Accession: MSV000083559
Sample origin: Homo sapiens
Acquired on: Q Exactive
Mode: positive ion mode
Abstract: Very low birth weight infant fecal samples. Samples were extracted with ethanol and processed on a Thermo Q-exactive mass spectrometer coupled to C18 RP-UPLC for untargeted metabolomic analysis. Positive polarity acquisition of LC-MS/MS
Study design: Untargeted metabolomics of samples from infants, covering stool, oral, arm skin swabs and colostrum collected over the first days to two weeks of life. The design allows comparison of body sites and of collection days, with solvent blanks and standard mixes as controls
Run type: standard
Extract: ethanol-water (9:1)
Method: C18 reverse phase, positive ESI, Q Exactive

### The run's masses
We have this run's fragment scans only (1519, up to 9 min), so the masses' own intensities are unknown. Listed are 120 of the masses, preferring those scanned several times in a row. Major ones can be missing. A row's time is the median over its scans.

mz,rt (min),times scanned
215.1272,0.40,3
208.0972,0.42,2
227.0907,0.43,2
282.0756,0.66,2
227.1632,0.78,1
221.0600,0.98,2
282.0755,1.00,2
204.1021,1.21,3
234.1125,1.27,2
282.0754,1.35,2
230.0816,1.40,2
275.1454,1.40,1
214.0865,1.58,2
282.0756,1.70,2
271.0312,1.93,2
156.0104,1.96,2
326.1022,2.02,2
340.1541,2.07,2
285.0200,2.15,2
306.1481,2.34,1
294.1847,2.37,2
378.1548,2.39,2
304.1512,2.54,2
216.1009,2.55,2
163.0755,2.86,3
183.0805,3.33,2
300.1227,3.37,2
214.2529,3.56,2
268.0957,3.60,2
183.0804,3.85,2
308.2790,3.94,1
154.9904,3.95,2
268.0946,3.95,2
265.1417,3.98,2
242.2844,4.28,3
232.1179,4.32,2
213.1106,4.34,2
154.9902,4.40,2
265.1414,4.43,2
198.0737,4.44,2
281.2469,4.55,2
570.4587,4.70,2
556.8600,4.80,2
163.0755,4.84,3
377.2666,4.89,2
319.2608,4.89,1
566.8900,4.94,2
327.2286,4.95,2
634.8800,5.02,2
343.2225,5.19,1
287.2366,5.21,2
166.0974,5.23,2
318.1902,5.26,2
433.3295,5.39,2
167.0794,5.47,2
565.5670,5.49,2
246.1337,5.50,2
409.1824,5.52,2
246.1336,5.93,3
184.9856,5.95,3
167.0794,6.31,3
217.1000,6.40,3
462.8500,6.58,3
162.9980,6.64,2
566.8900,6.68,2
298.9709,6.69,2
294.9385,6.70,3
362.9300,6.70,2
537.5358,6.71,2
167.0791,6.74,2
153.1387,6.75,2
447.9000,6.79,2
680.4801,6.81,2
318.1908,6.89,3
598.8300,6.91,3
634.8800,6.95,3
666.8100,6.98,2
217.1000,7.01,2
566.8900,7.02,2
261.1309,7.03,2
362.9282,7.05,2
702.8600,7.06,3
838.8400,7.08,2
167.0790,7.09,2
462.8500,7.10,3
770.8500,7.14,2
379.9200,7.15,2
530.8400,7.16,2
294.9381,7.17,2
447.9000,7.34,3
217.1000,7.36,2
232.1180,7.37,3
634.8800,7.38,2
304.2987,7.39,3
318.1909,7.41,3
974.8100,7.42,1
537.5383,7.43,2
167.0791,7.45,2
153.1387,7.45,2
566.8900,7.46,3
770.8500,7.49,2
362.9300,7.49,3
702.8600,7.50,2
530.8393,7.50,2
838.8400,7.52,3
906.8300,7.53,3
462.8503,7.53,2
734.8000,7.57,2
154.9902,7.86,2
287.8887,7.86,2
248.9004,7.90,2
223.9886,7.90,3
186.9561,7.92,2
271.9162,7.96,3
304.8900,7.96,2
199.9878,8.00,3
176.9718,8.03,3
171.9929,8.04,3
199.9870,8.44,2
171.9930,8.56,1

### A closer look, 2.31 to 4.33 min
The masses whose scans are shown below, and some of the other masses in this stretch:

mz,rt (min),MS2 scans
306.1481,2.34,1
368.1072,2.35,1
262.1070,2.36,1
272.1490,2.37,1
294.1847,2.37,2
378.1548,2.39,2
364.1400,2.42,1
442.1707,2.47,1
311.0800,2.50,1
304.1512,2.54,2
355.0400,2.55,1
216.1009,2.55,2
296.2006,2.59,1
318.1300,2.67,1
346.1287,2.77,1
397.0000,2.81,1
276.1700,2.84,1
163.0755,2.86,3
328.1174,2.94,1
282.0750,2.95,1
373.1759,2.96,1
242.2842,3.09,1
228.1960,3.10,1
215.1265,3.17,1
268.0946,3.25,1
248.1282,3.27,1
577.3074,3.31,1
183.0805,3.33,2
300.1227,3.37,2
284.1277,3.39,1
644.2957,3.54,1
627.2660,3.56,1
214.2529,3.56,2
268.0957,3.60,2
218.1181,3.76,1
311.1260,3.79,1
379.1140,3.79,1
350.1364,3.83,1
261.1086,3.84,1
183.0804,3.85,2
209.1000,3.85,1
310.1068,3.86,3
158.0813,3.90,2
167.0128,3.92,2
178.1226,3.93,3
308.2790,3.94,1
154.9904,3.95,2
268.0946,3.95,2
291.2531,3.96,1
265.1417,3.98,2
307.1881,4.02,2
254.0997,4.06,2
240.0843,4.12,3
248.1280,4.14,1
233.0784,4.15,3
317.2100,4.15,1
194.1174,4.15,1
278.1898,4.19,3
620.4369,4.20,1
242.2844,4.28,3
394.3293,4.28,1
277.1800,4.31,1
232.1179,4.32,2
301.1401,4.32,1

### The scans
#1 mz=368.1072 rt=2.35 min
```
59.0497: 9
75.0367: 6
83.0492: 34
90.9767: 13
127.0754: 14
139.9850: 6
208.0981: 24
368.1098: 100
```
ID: Best formula C16H18FN3O4S as [M+H]+; not identified further.
Peak assignments:
59.0497 C3H7O+
83.0492 C5H7O+
127.0754 C7H11O2+
368.1098 C16H19FN3O4S+ (precursor)

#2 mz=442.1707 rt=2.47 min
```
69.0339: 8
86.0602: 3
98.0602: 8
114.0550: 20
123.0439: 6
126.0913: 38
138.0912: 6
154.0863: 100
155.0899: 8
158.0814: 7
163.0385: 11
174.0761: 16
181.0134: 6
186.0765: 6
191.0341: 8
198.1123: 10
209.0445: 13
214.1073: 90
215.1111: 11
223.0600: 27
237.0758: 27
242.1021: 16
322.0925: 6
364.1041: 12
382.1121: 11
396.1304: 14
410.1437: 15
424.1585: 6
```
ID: Formula only (level 4): ion C20H28NO10+; adduct uncertain.
Peak assignments:
69.0339 C4H5O+
98.0602 C5H8NO+
114.0550 C5H8NO2+
123.0439 C7H7O2+
126.0913 C7H12NO+
138.0912 C8H12NO+
154.0863 C8H12NO2+
158.0814 C7H12NO3+
163.0385 C9H7O3+
174.0761 C7H12NO4+
181.0134 C8H5O5+
186.0765 C8H12NO4+
191.0341 C10H7O4+
198.1123 C10H16NO3+
209.0445 C10H9O5+
214.1073 C10H16NO4+
223.0600 C11H11O5+
237.0758 C12H13O5+
242.1021 C11H16NO5+
322.0925 C15H16NO7+
364.1041 C17H18NO8+
382.1121 C17H20NO9+
396.1304 C18H22NO9+
410.1437 C19H24NO9+
424.1585 C20H26NO9+

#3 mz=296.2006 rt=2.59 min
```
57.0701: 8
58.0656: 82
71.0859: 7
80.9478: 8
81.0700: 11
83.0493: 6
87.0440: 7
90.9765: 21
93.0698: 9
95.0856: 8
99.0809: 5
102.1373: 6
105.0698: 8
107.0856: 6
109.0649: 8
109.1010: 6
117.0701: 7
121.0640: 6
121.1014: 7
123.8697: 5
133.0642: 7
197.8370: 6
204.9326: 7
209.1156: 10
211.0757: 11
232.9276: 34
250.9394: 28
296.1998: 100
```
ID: Ion formula probably C20H26NO+.

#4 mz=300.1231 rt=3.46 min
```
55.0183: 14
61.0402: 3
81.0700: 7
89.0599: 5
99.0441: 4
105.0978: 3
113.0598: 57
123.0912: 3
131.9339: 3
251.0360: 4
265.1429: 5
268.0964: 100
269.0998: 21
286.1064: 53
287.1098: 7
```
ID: Ion C17H18NO4+, likely [M+H]+ of C17H17NO4; structure open. (p = 0.84).
Peak assignments:
55.0183 C3H3O+
81.0700 C6H9+
99.0441 C5H7O2+
113.0598 C6H9O2+
268.0964 C16H14NO3+
286.1064 C16H16NO4+

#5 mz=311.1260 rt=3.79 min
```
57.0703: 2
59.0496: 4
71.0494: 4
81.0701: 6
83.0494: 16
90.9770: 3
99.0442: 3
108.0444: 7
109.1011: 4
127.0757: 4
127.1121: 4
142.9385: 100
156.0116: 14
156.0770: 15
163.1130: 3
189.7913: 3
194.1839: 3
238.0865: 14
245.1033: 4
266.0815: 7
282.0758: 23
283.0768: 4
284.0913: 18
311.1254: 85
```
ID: Ion formula probably C19H19O4+. The call may need more than this one scan.

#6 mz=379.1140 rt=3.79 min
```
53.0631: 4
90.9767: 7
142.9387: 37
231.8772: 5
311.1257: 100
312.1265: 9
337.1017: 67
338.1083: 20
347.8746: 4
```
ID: Composition C20H20NaO6+; not identified further. A better scan would help confirm this.

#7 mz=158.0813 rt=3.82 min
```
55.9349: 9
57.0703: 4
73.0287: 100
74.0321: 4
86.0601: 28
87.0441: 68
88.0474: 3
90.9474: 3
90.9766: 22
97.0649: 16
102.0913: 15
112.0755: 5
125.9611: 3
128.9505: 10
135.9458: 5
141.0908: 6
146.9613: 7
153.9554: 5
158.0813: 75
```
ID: Ion formula probably C7H12NO3+. (p = 0.81).
Peak assignments:
73.0287 C3H5O2+
86.0601 C4H8NO+
87.0441 C4H7O2+
97.0649 C6H9O+
102.0913 C5H12NO+
112.0755 C6H10NO+
158.0813 C7H12NO3+ (precursor)

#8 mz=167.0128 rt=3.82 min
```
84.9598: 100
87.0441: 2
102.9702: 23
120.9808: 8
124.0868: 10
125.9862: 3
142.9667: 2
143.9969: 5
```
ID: Likely inorganic or metal-containing ion. (p = 0.80)

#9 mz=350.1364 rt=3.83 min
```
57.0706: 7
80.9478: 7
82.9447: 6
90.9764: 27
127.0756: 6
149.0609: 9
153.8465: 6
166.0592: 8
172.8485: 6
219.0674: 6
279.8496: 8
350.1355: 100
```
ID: Ion formula probably C19H21NNaO4+. A better scan would help confirm this.

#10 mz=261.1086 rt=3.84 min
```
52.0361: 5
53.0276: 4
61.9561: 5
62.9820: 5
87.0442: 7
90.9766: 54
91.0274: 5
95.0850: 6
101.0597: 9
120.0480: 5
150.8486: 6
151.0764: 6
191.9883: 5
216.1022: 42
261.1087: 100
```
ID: Ion formula probably C13H18NaO4+. Another ion of the same compound would help confirm this.

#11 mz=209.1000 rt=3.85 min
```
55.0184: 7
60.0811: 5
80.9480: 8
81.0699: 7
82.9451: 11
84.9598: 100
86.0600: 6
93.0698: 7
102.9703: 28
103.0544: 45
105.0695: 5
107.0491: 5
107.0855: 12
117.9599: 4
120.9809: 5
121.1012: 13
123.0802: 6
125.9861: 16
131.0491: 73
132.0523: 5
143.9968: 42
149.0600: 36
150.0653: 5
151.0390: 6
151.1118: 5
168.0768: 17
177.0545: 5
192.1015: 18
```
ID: By mass alone: 121.1012 C9H13+, 107.0855 C8H11+, 105.0695 C8H9+, 103.0544 C8H7+, 93.0698 C7H9+, 86.0600 C4H8NO+, 81.0699 C6H9+, 55.0184 C3H3O+.

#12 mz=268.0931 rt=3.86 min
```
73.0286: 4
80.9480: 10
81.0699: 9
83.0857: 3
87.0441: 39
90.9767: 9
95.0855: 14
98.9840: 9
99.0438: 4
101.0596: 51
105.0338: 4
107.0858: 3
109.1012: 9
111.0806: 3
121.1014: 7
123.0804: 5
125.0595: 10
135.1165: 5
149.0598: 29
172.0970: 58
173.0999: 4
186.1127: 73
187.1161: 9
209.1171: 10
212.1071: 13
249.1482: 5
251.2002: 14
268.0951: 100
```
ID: By mass alone: 121.1014 C9H13+, 109.1012 C8H13+, 95.0855 C7H11+, 87.0441 C4H7O2+, 81.0699 C6H9+, 73.0286 C3H5O2+.

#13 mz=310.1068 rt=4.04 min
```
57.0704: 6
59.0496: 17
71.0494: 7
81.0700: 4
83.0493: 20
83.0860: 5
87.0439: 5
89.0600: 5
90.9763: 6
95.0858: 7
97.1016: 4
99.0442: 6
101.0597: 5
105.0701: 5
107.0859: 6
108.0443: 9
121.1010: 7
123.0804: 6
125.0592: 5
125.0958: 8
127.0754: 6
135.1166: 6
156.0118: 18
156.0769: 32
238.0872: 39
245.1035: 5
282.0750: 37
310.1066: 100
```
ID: Ion formula probably C18H16NO4+. (p = 0.57).
Chance of each structure for C18H15NO4 [M+H]+:
ethyl 4-(1,3-dioxo-4H-isoquinolin-2-yl)benzoate, CCOC(=O)c1ccc(N2C(=O)Cc3ccccc3C2=O)cc1 (7%)
ethyl 4-[(2-oxochromen-4-yl)amino]benzoate, CCOC(=O)c1ccc(Nc2cc(=O)oc3ccccc23)cc1 (3%)
none of these (90%)
Peak assignments:
57.0704 C4H9+
59.0496 C3H7O+
71.0494 C4H7O+
81.0700 C6H9+
83.0493 C5H7O+
87.0439 C4H7O2+
99.0442 C5H7O2+
101.0597 C5H9O2+
105.0701 C8H9+
107.0859 C8H11+
108.0443 C6H6NO+
123.0804 C8H11O+
125.0592 C7H9O2+
238.0872 C15H12NO2+
282.0750 C16H12NO4+
310.1066 C18H16NO4+ (precursor)

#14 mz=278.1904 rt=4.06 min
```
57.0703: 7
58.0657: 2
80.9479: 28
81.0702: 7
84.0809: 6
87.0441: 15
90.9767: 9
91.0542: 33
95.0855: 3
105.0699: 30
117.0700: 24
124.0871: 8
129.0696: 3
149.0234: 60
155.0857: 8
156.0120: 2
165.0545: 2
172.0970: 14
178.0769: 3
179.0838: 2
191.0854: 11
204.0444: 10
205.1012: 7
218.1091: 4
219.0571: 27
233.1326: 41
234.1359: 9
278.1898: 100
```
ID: Composition C20H24N+; not identified further.

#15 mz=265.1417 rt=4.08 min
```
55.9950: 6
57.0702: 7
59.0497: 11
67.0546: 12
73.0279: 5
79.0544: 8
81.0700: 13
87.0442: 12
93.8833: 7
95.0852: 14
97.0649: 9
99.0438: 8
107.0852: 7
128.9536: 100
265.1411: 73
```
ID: By mass alone: 107.0852 C8H11+, 95.0852 C7H11+, 87.0442 C4H7O2+, 81.0700 C6H9+, 79.0544 C6H7+, 73.0279 C3H5O2+, 67.0546 C5H7+, 59.0497 C3H7O+, 57.0702 C4H9+.

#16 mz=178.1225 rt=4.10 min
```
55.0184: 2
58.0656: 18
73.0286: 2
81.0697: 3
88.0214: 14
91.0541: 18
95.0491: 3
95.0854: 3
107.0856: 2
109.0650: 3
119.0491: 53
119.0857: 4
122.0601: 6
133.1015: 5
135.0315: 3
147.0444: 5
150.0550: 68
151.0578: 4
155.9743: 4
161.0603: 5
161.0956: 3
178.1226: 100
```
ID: Ion C11H16NO+, likely [M+H]+ of C11H15NO; structure open. (p = 0.73).
Peak assignments:
58.0656 C3H8N+
91.0541 C7H7+
95.0491 C6H7O+
109.0650 C7H9O+
119.0491 C8H7O+
119.0857 C9H11+
122.0601 C7H8NO+
133.1015 C10H13+
178.1226 C11H16NO+ (precursor)

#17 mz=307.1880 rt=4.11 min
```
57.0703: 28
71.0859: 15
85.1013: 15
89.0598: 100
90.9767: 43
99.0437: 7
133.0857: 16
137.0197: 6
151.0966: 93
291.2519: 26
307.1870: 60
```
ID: By mass alone: 89.0598 C4H9O2+, 85.1013 C6H13+, 71.0859 C5H11+, 57.0703 C4H9+. Possible markers: 89.0598 (polyethylene glycol unit).

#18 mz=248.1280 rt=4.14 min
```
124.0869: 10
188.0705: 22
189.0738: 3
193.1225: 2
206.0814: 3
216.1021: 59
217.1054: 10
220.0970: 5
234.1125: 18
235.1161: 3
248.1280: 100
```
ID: Ion C14H18NO3+, likely [M+H]+ of C14H17NO3; structure open. (p = 0.90).
Peak assignments:
188.0705 C11H10NO2+
206.0814 C11H12NO3+
216.1021 C13H14NO2+
220.0970 C12H14NO3+
234.1125 C13H16NO3+
248.1280 C14H18NO3+ (precursor)

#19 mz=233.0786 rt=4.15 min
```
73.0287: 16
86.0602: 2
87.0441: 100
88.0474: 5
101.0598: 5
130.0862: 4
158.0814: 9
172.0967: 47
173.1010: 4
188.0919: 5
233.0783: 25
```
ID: Tentatively 2-(2-Hydroxyethoxy)ethyl benzoate, O=C(OCCOCCO)c1ccccc1 (C11H14O4, [M+Na]+). Another ion of the same compound would help confirm this. (p = 0.69).
Peak assignments:
73.0287 C3H5O2+
87.0441 C4H7O2+
101.0598 C5H9O2+
233.0783 C11H14NaO4+ (precursor)

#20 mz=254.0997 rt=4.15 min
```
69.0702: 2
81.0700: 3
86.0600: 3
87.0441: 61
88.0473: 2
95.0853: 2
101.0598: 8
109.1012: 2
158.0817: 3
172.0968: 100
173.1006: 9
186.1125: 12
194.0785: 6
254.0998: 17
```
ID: Tentatively 2-[acetyl(2-acetyloxyethyl)amino]ethyl acetate, CC(=O)OCCN(CCOC(C)=O)C(C)=O (C10H17NO5, [M+Na]+). (p = 0.64). Class: Carboxylic acids and derivatives.
Chance of each structure for C10H17NO5 [M+Na]+:
2-[acetyl(2-acetyloxyethyl)amino]ethyl acetate, CC(=O)OCCN(CCOC(C)=O)C(C)=O (64%)
none of these (36%)
Peak assignments:
87.0441 C4H7O2+
101.0598 C5H9O2+
172.0968 C8H14NO3+
186.1125 C9H16NO3+
194.0785 C8H13NNaO3+
254.0998 C10H17NNaO5+ (precursor)

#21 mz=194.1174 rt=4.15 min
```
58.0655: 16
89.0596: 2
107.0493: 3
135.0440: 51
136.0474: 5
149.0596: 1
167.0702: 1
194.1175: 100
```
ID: Tentatively (4-carboxyphenyl)methyl-trimethylazanium, C[N+](C)(C)Cc1ccc(C(=O)O)cc1 or a related isomer (C11H16NO2, [M]+). (p = 0.52).
Chance of each structure for C11H16NO2 [M]+:
(4-carboxyphenyl)methyl-trimethylazanium, C[N+](C)(C)Cc1ccc(C(=O)O)cc1 (39%)
(3-carboxyphenyl)methyl-trimethylazanium, C[N+](C)(C)Cc1cccc(C(=O)O)c1 (6%)
none of these (55%)
Peak assignments:
58.0655 C3H8N+
107.0493 C7H7O+
135.0440 C8H7O2+
194.1175 C11H16NO2+ (precursor)

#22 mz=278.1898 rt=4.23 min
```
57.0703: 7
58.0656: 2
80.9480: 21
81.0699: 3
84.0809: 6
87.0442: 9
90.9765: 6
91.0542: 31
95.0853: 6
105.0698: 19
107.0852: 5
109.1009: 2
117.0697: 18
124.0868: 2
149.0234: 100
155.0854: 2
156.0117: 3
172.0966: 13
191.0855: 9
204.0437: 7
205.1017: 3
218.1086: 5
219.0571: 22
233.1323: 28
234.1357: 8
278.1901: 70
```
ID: Composition C20H24N+; not identified further.

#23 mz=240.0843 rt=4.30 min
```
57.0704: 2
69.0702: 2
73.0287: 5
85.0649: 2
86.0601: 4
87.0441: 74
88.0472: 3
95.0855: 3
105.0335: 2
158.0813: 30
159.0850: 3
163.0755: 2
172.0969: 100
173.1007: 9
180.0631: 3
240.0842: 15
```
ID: Ion C9H15NNaO5+, likely [M+Na]+ of C9H15NO5; structure open. Another ion of the same compound would help confirm this. (p = 0.77).
Peak assignments:
73.0287 C3H5O2+
86.0601 C4H8NO+
87.0441 C4H7O2+
158.0813 C7H12NO3+
172.0969 C8H14NO3+
240.0842 C9H15NNaO5+ (precursor)

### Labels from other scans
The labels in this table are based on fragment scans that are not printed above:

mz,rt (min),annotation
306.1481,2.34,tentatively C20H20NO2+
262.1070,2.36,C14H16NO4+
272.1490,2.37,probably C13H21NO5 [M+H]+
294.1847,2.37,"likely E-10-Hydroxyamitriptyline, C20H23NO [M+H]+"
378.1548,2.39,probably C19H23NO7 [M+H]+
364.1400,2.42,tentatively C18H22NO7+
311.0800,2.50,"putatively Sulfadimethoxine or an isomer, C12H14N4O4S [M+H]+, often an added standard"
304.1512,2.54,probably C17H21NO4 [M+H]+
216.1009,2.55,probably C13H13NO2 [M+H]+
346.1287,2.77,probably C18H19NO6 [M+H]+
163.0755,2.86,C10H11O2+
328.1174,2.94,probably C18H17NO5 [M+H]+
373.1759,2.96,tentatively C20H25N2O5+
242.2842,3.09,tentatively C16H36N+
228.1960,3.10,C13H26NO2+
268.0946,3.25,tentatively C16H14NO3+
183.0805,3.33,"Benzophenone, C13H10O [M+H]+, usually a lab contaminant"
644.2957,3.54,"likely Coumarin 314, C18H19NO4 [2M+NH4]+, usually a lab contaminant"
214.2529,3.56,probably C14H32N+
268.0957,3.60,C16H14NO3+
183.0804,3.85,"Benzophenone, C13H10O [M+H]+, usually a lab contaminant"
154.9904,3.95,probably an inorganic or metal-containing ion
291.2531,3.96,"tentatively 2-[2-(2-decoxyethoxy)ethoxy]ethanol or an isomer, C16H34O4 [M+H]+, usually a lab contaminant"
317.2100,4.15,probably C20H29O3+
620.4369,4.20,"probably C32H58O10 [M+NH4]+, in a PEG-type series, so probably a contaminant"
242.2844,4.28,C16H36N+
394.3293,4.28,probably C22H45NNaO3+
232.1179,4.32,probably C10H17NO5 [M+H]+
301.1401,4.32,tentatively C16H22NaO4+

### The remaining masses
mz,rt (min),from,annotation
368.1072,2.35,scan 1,probably C16H18FN3O4S [M+H]+
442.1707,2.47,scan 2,C20H28NO10+
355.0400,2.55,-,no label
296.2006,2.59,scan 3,tentatively C20H26NO+
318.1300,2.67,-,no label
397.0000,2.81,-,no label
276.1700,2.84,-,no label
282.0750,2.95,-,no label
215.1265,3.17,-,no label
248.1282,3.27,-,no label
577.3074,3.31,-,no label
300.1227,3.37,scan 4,probably C17H17NO4 [M+H]+
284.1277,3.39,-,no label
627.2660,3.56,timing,"probably [2M+H]+ of the molecule that gives 644.2957 (likely Coumarin 314), usually a lab contaminant"
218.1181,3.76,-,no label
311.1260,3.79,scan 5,tentatively C19H19O4+
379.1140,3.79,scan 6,probably C20H20NaO6+
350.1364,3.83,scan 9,tentatively C19H21NNaO4+
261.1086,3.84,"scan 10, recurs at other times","tentatively C13H18NaO4+ (perhaps background, or a peak's tail)"
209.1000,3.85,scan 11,no label
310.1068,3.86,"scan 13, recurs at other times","tentatively C18H16NO4+ (perhaps background, or a peak's tail)"
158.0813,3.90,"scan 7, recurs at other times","tentatively C7H12NO3+ (perhaps background, or a peak's tail)"
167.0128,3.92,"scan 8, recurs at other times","probably an inorganic or metal-containing ion (perhaps background, or a peak's tail)"
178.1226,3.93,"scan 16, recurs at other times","probably C11H15NO [M+H]+ (perhaps background, or a peak's tail)"
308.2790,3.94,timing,"probably [M+NH4]+ of the molecule that gives 291.2531 (tentatively 2-[2-(2-decoxyethoxy)ethoxy]ethanol or an isomer), usually a lab contaminant"
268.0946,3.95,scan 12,no label
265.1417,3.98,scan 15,no label
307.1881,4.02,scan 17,no label
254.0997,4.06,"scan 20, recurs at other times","tentatively 2-[acetyl(2-acetyloxyethyl)amino]ethyl acetate, C10H17NO5 [M+Na]+, usually a lab contaminant (perhaps background, or a peak's tail)"
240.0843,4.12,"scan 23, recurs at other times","probably C9H15NO5 [M+Na]+ (perhaps background, or a peak's tail)"
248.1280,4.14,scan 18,probably C14H17NO3 [M+H]+
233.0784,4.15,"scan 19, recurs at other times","tentatively 2-(2-Hydroxyethoxy)ethyl benzoate, C11H14O4 [M+Na]+, usually a lab contaminant (perhaps background, or a peak's tail)"
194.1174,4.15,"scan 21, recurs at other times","tentatively (4-carboxyphenyl)methyl-trimethylazanium or an isomer, C11H16NO2 [M]+, usually a lab contaminant (perhaps background, or a peak's tail)"
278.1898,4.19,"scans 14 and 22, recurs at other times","probably C20H24N+ (perhaps background, or a peak's tail)"
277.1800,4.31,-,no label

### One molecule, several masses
- At 3.54 min, 2 masses probably come from one molecule, likely Coumarin 314 (C18H19NO4), usually a lab contaminant: 644.2957 [2M+NH4]+ and 627.2660 [2M+H]+.
- At 3.96 min, 2 masses probably come from one molecule, tentatively 2-[2-(2-decoxyethoxy)ethoxy]ethanol or an isomer (C16H34O4), usually a lab contaminant: 291.2531 [M+H]+ and 308.2790 [M+NH4]+.